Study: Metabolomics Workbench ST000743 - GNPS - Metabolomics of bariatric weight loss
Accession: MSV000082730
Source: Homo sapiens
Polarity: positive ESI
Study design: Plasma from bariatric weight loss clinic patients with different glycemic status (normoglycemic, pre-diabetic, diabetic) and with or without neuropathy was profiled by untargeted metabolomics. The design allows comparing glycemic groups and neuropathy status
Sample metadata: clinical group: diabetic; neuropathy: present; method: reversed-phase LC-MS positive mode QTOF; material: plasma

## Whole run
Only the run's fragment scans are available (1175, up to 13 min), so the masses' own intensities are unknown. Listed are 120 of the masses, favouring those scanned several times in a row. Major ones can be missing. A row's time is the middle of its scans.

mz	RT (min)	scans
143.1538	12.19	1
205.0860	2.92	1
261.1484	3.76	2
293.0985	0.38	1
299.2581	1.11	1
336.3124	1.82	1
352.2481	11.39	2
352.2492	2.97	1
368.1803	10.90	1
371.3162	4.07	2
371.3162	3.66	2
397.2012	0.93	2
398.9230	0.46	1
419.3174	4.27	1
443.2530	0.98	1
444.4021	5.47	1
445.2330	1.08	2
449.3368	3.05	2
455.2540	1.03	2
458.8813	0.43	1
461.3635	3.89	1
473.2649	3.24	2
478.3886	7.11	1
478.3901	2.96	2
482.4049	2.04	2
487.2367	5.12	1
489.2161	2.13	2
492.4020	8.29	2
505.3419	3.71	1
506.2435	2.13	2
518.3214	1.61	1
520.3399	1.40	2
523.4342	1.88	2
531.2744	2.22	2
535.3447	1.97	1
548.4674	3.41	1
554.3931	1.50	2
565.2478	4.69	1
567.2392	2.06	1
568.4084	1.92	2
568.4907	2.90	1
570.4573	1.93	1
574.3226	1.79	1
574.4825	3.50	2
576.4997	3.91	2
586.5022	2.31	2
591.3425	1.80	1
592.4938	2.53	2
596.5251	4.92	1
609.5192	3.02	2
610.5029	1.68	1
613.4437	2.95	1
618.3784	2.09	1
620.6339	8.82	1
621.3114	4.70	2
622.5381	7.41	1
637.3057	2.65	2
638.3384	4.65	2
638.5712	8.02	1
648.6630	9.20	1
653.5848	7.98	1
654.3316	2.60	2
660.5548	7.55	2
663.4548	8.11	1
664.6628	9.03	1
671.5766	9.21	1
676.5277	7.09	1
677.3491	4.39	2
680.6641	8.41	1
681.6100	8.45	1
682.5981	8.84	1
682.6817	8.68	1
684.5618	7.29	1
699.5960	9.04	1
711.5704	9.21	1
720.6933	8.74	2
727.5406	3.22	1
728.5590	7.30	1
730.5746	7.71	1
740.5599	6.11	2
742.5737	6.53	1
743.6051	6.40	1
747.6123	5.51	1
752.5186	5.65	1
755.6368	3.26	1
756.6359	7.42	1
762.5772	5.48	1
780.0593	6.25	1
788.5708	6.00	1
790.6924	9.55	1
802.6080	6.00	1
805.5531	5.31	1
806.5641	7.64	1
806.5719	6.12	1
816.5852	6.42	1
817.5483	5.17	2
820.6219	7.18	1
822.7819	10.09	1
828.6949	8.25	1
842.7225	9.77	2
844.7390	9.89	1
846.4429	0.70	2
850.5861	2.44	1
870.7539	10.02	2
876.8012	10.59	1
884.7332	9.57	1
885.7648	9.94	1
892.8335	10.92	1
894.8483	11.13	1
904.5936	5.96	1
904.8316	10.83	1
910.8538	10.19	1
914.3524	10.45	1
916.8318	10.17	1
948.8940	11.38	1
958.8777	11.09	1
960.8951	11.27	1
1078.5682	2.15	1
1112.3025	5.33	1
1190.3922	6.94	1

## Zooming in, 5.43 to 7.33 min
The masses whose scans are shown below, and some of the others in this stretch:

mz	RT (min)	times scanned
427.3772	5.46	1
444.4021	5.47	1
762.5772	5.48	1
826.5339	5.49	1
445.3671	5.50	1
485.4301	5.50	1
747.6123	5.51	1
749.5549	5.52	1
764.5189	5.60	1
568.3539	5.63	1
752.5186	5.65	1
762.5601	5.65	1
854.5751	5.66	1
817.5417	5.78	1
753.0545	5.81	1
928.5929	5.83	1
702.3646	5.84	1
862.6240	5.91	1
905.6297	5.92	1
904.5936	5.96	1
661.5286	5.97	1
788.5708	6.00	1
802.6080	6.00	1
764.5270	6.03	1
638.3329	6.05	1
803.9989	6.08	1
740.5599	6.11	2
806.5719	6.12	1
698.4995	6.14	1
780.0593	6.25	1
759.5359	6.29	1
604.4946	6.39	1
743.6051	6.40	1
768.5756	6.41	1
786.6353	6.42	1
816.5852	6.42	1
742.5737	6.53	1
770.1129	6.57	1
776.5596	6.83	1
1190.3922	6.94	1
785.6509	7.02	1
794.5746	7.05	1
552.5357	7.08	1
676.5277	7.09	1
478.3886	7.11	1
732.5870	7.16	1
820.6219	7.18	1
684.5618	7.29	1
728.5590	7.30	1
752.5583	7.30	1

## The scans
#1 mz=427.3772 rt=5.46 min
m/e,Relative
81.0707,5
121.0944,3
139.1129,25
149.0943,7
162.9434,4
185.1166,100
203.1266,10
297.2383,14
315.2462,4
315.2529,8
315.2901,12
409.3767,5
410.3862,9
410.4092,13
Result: Candidate ion formulas, none certain: C26H51O4+, score 0.64. The first would be C26H50O4 as [M+H]+. If C26H51O4+: fragment formulas: 315.2901 C19H39O3+, 315.2529 C18H35O4+, 203.1266 C10H19O4+, 185.1166 C10H17O3+, 81.0707 C6H9+. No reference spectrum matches.

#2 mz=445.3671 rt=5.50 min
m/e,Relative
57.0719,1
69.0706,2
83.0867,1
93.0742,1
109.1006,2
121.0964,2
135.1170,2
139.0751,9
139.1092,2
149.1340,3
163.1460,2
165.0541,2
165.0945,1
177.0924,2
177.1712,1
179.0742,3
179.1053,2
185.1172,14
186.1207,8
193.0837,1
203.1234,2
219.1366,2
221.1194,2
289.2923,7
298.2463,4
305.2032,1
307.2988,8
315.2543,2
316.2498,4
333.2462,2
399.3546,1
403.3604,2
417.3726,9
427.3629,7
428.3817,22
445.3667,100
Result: Tentative composition C29H49O3+. This spectrum alone may not be enough to confirm it.

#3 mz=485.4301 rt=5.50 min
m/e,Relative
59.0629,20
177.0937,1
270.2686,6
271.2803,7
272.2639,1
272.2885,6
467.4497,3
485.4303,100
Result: Composition C28H57N2O4+; not identified further. Another ion of the same compound would help confirm this.

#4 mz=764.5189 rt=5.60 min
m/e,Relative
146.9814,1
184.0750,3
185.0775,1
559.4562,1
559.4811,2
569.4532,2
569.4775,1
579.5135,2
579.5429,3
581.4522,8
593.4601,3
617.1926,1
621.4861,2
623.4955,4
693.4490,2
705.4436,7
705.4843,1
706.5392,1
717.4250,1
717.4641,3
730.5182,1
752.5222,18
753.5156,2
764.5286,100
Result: Precursor loses C3H9N to 705.4436, C2H8NO4P to 623.4955. No formula scored well. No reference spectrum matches.

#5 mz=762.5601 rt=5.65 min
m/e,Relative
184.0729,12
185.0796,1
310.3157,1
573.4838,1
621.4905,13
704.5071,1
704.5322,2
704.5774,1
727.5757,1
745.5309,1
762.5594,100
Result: Tentative composition C41H81NO9P+.

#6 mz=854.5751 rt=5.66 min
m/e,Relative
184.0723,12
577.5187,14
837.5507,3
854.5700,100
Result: Tentative composition C43H85NO13P+. (p = 0.59).
Assigned peaks: 184.0723: C5H15NO4P+ | 577.5187: C37H69O4+ | 837.5507: C43H82O13P+ | 854.5700: C43H85NO13P+ (precursor)

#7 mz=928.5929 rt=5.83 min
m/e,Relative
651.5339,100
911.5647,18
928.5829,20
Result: Tentatively the lipid PI 40:6 (C49H83O13P, [M+NH4]+). (p = 0.58).
Assigned peaks: 911.5647: C49H84O13P+ | 928.5829: C49H87NO13P+ (precursor)

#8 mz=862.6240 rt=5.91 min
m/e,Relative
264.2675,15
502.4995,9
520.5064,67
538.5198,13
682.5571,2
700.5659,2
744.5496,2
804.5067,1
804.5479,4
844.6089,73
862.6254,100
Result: Tentatively the lipid Hex2Cer 34:1;O2 (C46H87NO13, [M+H]+). (p = 0.67).
Assigned peaks: 264.2675: C18H34N+ | 502.4995: C34H64NO+ | 520.5064: C34H66NO2+ | 538.5198: C34H68NO3+ | 804.5479: C42H78NO13+ | 844.6089: C46H86NO12+ | 862.6254: C46H88NO13+ (precursor)

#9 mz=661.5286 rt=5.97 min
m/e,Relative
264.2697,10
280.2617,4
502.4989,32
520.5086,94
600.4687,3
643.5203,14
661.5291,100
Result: Likely the lipid PE-Cer 34:1;O2 (C36H73N2O6P, [M+H]+). (p = 0.73).
Assigned peaks: 264.2697: C18H34N+ | 280.2617: C18H34NO+ | 502.4989: C34H64NO+ | 520.5086: C34H66NO2+ | 661.5291: C36H74N2O6P+ (precursor)

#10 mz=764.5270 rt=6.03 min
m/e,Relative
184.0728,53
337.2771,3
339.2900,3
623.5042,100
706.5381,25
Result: Tentative composition C43H75NO8P+. (p = 0.86).
Assigned peaks: 184.0728: C5H15NO4P+ | 623.5042: C41H67O4+

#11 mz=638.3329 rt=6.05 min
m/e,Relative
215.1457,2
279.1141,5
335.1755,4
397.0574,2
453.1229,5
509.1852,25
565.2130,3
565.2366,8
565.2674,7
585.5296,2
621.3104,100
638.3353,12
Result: Tentative composition C33H54NO7P2+. (p = 0.59).
Possible structures for C33H50O7P2 [M+NH4]+ (probability): CC(C)(C)c1ccc(OP2OCC3(CO2)COP(=O)(Oc2ccc(C(C)(C)C)cc2C(C)(C)C)OC3)c(C(C)(C)C)c1: 0.39 | other: 0.61
Assigned peaks: 279.1141: C15H20O3P+ | 453.1229: C21H27O7P2+ | 509.1852: C25H35O7P2+ | 621.3104: C33H51O7P2+ | 638.3353: C33H54NO7P2+ (precursor)

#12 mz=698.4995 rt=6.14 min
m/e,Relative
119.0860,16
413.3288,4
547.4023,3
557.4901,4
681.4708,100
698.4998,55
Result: Tentative composition C42H68NO7+. (p = 0.58).
Possible structures for C42H64O7 [M+NH4]+ (probability): CCCCCCCCCCCCCCCCCC(=O)OCC(O)C1OC(c2ccc(C)c(C)c2)OC2COC(c3ccc(C)c(C)c3)OC21: 0.14 | other: 0.86
Assigned peaks: 119.0860: C9H11+ | 557.4901: C37H65O3+ | 681.4708: C42H65O7+ | 698.4998: C42H68NO7+ (precursor)

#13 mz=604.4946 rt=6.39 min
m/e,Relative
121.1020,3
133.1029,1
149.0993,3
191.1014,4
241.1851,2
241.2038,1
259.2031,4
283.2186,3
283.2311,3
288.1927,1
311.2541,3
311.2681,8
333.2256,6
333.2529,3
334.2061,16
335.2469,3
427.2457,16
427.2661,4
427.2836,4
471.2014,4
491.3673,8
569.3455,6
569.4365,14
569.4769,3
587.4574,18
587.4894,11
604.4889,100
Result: Tentative composition C37H66NO5+.

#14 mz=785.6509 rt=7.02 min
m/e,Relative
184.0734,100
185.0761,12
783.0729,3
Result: Likely the lipid SM 40:2;O2 (C45H89N2O6P, [M+H]+). (p = 0.89).
Assigned peaks: 184.0734: C5H15NO4P+

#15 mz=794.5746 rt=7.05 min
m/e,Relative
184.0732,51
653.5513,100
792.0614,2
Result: Tentative composition C45H81NO8P+. (p = 0.89). Class: Glycerophospholipids.
Assigned peaks: 184.0732: C5H15NO4P+ | 653.5513: C43H73O4+

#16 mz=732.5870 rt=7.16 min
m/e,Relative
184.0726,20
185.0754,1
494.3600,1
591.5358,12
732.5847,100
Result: Likely the lipid PC O-33:1 (C41H82NO7P, [M+H]+). (p = 0.82).
Assigned peaks: 184.0726: C5H15NO4P+ | 591.5358: C38H71O4+ | 732.5847: C41H83NO7P+ (precursor)

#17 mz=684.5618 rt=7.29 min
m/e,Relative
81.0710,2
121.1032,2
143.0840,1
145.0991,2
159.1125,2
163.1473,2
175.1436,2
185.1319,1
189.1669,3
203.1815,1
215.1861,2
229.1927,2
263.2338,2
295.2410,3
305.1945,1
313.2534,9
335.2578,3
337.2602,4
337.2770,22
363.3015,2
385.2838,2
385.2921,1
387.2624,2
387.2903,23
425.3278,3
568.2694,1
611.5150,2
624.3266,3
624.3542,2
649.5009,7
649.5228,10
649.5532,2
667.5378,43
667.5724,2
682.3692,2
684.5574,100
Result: Tentative composition C36H78NO10+. This spectrum alone may not be enough to confirm it. (p = 0.64).
Assigned peaks: 163.1473: C12H19+ | 295.2410: C22H31+ | 313.2534: C22H33O+ | 335.2578: C21H35O3+ | 337.2770: C24H35N+• | 649.5228: C36H73O9+ | 667.5378: C36H75O10+ | 684.5574: C36H78NO10+ (precursor)

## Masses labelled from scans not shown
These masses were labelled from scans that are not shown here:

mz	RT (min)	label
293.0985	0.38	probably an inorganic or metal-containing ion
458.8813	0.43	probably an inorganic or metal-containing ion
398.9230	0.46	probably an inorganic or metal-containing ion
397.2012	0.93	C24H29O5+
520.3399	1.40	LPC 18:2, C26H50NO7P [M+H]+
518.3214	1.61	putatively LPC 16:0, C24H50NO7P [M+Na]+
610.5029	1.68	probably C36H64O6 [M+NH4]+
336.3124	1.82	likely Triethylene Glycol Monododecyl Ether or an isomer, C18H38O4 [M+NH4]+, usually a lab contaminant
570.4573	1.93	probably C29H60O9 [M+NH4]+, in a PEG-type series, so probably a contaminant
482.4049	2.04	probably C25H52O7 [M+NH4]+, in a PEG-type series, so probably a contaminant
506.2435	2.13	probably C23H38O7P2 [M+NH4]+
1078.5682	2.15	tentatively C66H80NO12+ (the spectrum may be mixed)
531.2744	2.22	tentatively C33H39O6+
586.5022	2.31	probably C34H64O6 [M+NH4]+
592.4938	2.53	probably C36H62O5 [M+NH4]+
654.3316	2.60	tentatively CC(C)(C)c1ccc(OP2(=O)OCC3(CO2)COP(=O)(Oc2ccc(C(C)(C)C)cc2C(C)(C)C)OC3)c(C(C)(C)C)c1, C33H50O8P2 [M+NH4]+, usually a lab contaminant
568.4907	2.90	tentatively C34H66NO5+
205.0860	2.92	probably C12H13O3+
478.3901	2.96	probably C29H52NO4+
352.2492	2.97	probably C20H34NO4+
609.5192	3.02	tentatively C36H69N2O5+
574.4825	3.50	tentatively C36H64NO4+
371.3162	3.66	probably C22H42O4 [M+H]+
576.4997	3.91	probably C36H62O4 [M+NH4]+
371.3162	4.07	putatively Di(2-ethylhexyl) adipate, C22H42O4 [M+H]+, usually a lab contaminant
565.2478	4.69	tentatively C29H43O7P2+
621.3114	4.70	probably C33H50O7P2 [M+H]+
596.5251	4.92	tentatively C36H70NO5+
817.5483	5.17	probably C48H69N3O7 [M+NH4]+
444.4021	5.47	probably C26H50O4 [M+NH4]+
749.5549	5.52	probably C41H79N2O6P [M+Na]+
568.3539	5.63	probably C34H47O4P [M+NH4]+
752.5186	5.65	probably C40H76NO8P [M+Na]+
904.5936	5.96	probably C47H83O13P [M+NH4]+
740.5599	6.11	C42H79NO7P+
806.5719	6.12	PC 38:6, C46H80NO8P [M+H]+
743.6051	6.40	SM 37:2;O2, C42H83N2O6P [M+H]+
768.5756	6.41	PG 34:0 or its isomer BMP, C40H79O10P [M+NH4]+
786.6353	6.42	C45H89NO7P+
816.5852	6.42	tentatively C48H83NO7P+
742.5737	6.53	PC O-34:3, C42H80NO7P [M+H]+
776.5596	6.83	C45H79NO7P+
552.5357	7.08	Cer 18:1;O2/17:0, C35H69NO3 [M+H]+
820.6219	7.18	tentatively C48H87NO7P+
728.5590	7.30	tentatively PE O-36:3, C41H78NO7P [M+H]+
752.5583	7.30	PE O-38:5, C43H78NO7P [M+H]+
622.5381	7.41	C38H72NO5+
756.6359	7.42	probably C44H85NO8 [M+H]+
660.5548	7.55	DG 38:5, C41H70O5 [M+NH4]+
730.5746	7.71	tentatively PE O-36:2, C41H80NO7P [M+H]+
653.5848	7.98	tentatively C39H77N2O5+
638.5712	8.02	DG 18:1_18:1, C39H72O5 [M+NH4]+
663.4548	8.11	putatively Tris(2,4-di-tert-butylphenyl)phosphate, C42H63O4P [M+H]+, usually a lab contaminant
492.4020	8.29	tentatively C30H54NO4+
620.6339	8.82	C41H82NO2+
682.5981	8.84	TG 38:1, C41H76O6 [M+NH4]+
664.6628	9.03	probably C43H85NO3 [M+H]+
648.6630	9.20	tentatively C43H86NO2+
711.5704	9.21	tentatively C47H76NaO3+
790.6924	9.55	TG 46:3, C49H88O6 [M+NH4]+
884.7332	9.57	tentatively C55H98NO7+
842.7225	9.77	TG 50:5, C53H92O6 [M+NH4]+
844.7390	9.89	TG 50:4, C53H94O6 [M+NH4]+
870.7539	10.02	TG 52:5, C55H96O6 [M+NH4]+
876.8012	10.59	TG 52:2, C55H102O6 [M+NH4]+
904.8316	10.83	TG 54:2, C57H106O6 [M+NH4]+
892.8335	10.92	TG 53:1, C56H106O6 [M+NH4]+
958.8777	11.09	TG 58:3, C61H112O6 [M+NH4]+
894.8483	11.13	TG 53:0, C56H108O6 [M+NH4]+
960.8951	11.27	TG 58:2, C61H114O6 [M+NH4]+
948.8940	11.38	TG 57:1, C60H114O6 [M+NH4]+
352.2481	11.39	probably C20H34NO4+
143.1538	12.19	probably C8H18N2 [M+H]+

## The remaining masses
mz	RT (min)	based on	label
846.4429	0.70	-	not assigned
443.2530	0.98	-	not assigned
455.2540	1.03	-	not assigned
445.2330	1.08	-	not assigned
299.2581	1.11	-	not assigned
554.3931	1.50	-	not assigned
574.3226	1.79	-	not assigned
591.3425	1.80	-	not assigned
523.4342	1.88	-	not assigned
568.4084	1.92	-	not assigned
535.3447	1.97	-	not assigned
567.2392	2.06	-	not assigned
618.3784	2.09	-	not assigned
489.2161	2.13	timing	probably [M+H]+ of the molecule that gives 506.2435 (C23H38O7P2)
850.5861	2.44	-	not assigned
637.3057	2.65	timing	probably [M+H]+ of the molecule that gives 654.3316 (C33H50O8P2), usually a lab contaminant
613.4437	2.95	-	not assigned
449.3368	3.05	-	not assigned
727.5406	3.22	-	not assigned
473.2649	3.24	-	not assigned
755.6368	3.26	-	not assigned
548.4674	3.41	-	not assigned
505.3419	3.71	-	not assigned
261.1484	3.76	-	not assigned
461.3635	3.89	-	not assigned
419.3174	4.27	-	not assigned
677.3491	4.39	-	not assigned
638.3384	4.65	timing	probably [M+NH4]+ of the molecule that gives 621.3114 (C33H50O7P2)
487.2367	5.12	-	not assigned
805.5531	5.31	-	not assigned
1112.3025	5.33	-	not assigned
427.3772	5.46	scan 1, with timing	probably [M+H]+ of the molecule that gives 444.4021 (C26H50O4)
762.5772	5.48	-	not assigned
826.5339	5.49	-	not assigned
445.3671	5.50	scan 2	tentatively C29H49O3+
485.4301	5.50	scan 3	probably C28H57N2O4+
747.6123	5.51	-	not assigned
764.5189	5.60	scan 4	not assigned
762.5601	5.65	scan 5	tentatively C41H81NO9P+
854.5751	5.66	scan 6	tentatively C43H85NO13P+
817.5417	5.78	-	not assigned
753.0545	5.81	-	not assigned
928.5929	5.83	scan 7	tentatively PI 40:6, C49H83O13P [M+NH4]+
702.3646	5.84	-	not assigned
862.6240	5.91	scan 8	tentatively Hex2Cer 34:1;O2, C46H87NO13 [M+H]+
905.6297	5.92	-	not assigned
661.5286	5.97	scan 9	likely PE-Cer 34:1;O2, C36H73N2O6P [M+H]+
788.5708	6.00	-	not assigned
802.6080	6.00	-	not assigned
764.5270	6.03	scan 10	tentatively C43H75NO8P+
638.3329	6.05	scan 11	tentatively C33H54NO7P2+
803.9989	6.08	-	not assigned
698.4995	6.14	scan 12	tentatively C42H68NO7+
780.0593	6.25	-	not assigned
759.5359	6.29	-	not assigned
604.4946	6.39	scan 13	tentatively C37H66NO5+
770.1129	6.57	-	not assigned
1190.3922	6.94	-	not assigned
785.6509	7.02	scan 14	likely SM 40:2;O2, C45H89N2O6P [M+H]+
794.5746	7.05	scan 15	tentatively C45H81NO8P+
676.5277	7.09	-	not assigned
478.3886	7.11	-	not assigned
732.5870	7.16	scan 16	likely PC O-33:1, C41H82NO7P [M+H]+
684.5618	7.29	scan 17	tentatively C36H78NO10+
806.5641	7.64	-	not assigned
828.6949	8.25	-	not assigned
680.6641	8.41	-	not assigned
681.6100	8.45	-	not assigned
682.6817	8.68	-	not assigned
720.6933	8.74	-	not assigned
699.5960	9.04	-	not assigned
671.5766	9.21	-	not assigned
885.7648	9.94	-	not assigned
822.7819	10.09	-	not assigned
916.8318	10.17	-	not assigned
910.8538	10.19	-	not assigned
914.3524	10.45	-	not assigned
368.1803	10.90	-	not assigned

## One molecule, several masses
- At 2.13 min, 2 masses probably come from one molecule, C23H38O7P2: 506.2435 [M+NH4]+ and 489.2161 [M+H]+.
- At 2.60 min, 2 masses probably come from one molecule, tentatively CC(C)(C)c1ccc(OP2(=O)OCC3(CO2)COP(=O)(Oc2ccc(C(C)(C)C)cc2C(C)(C)C)OC3)c(C(C)(C)C)c1 (C33H50O8P2), usually a lab contaminant: 654.3316 [M+NH4]+ and 637.3057 [M+H]+.
- At 4.70 min, 2 masses probably come from one molecule, C33H50O7P2: 621.3114 [M+H]+ and 638.3384 [M+NH4]+.
- At 5.47 min, 2 masses probably come from one molecule, C26H50O4: 444.4021 [M+NH4]+ and 427.3772 [M+H]+.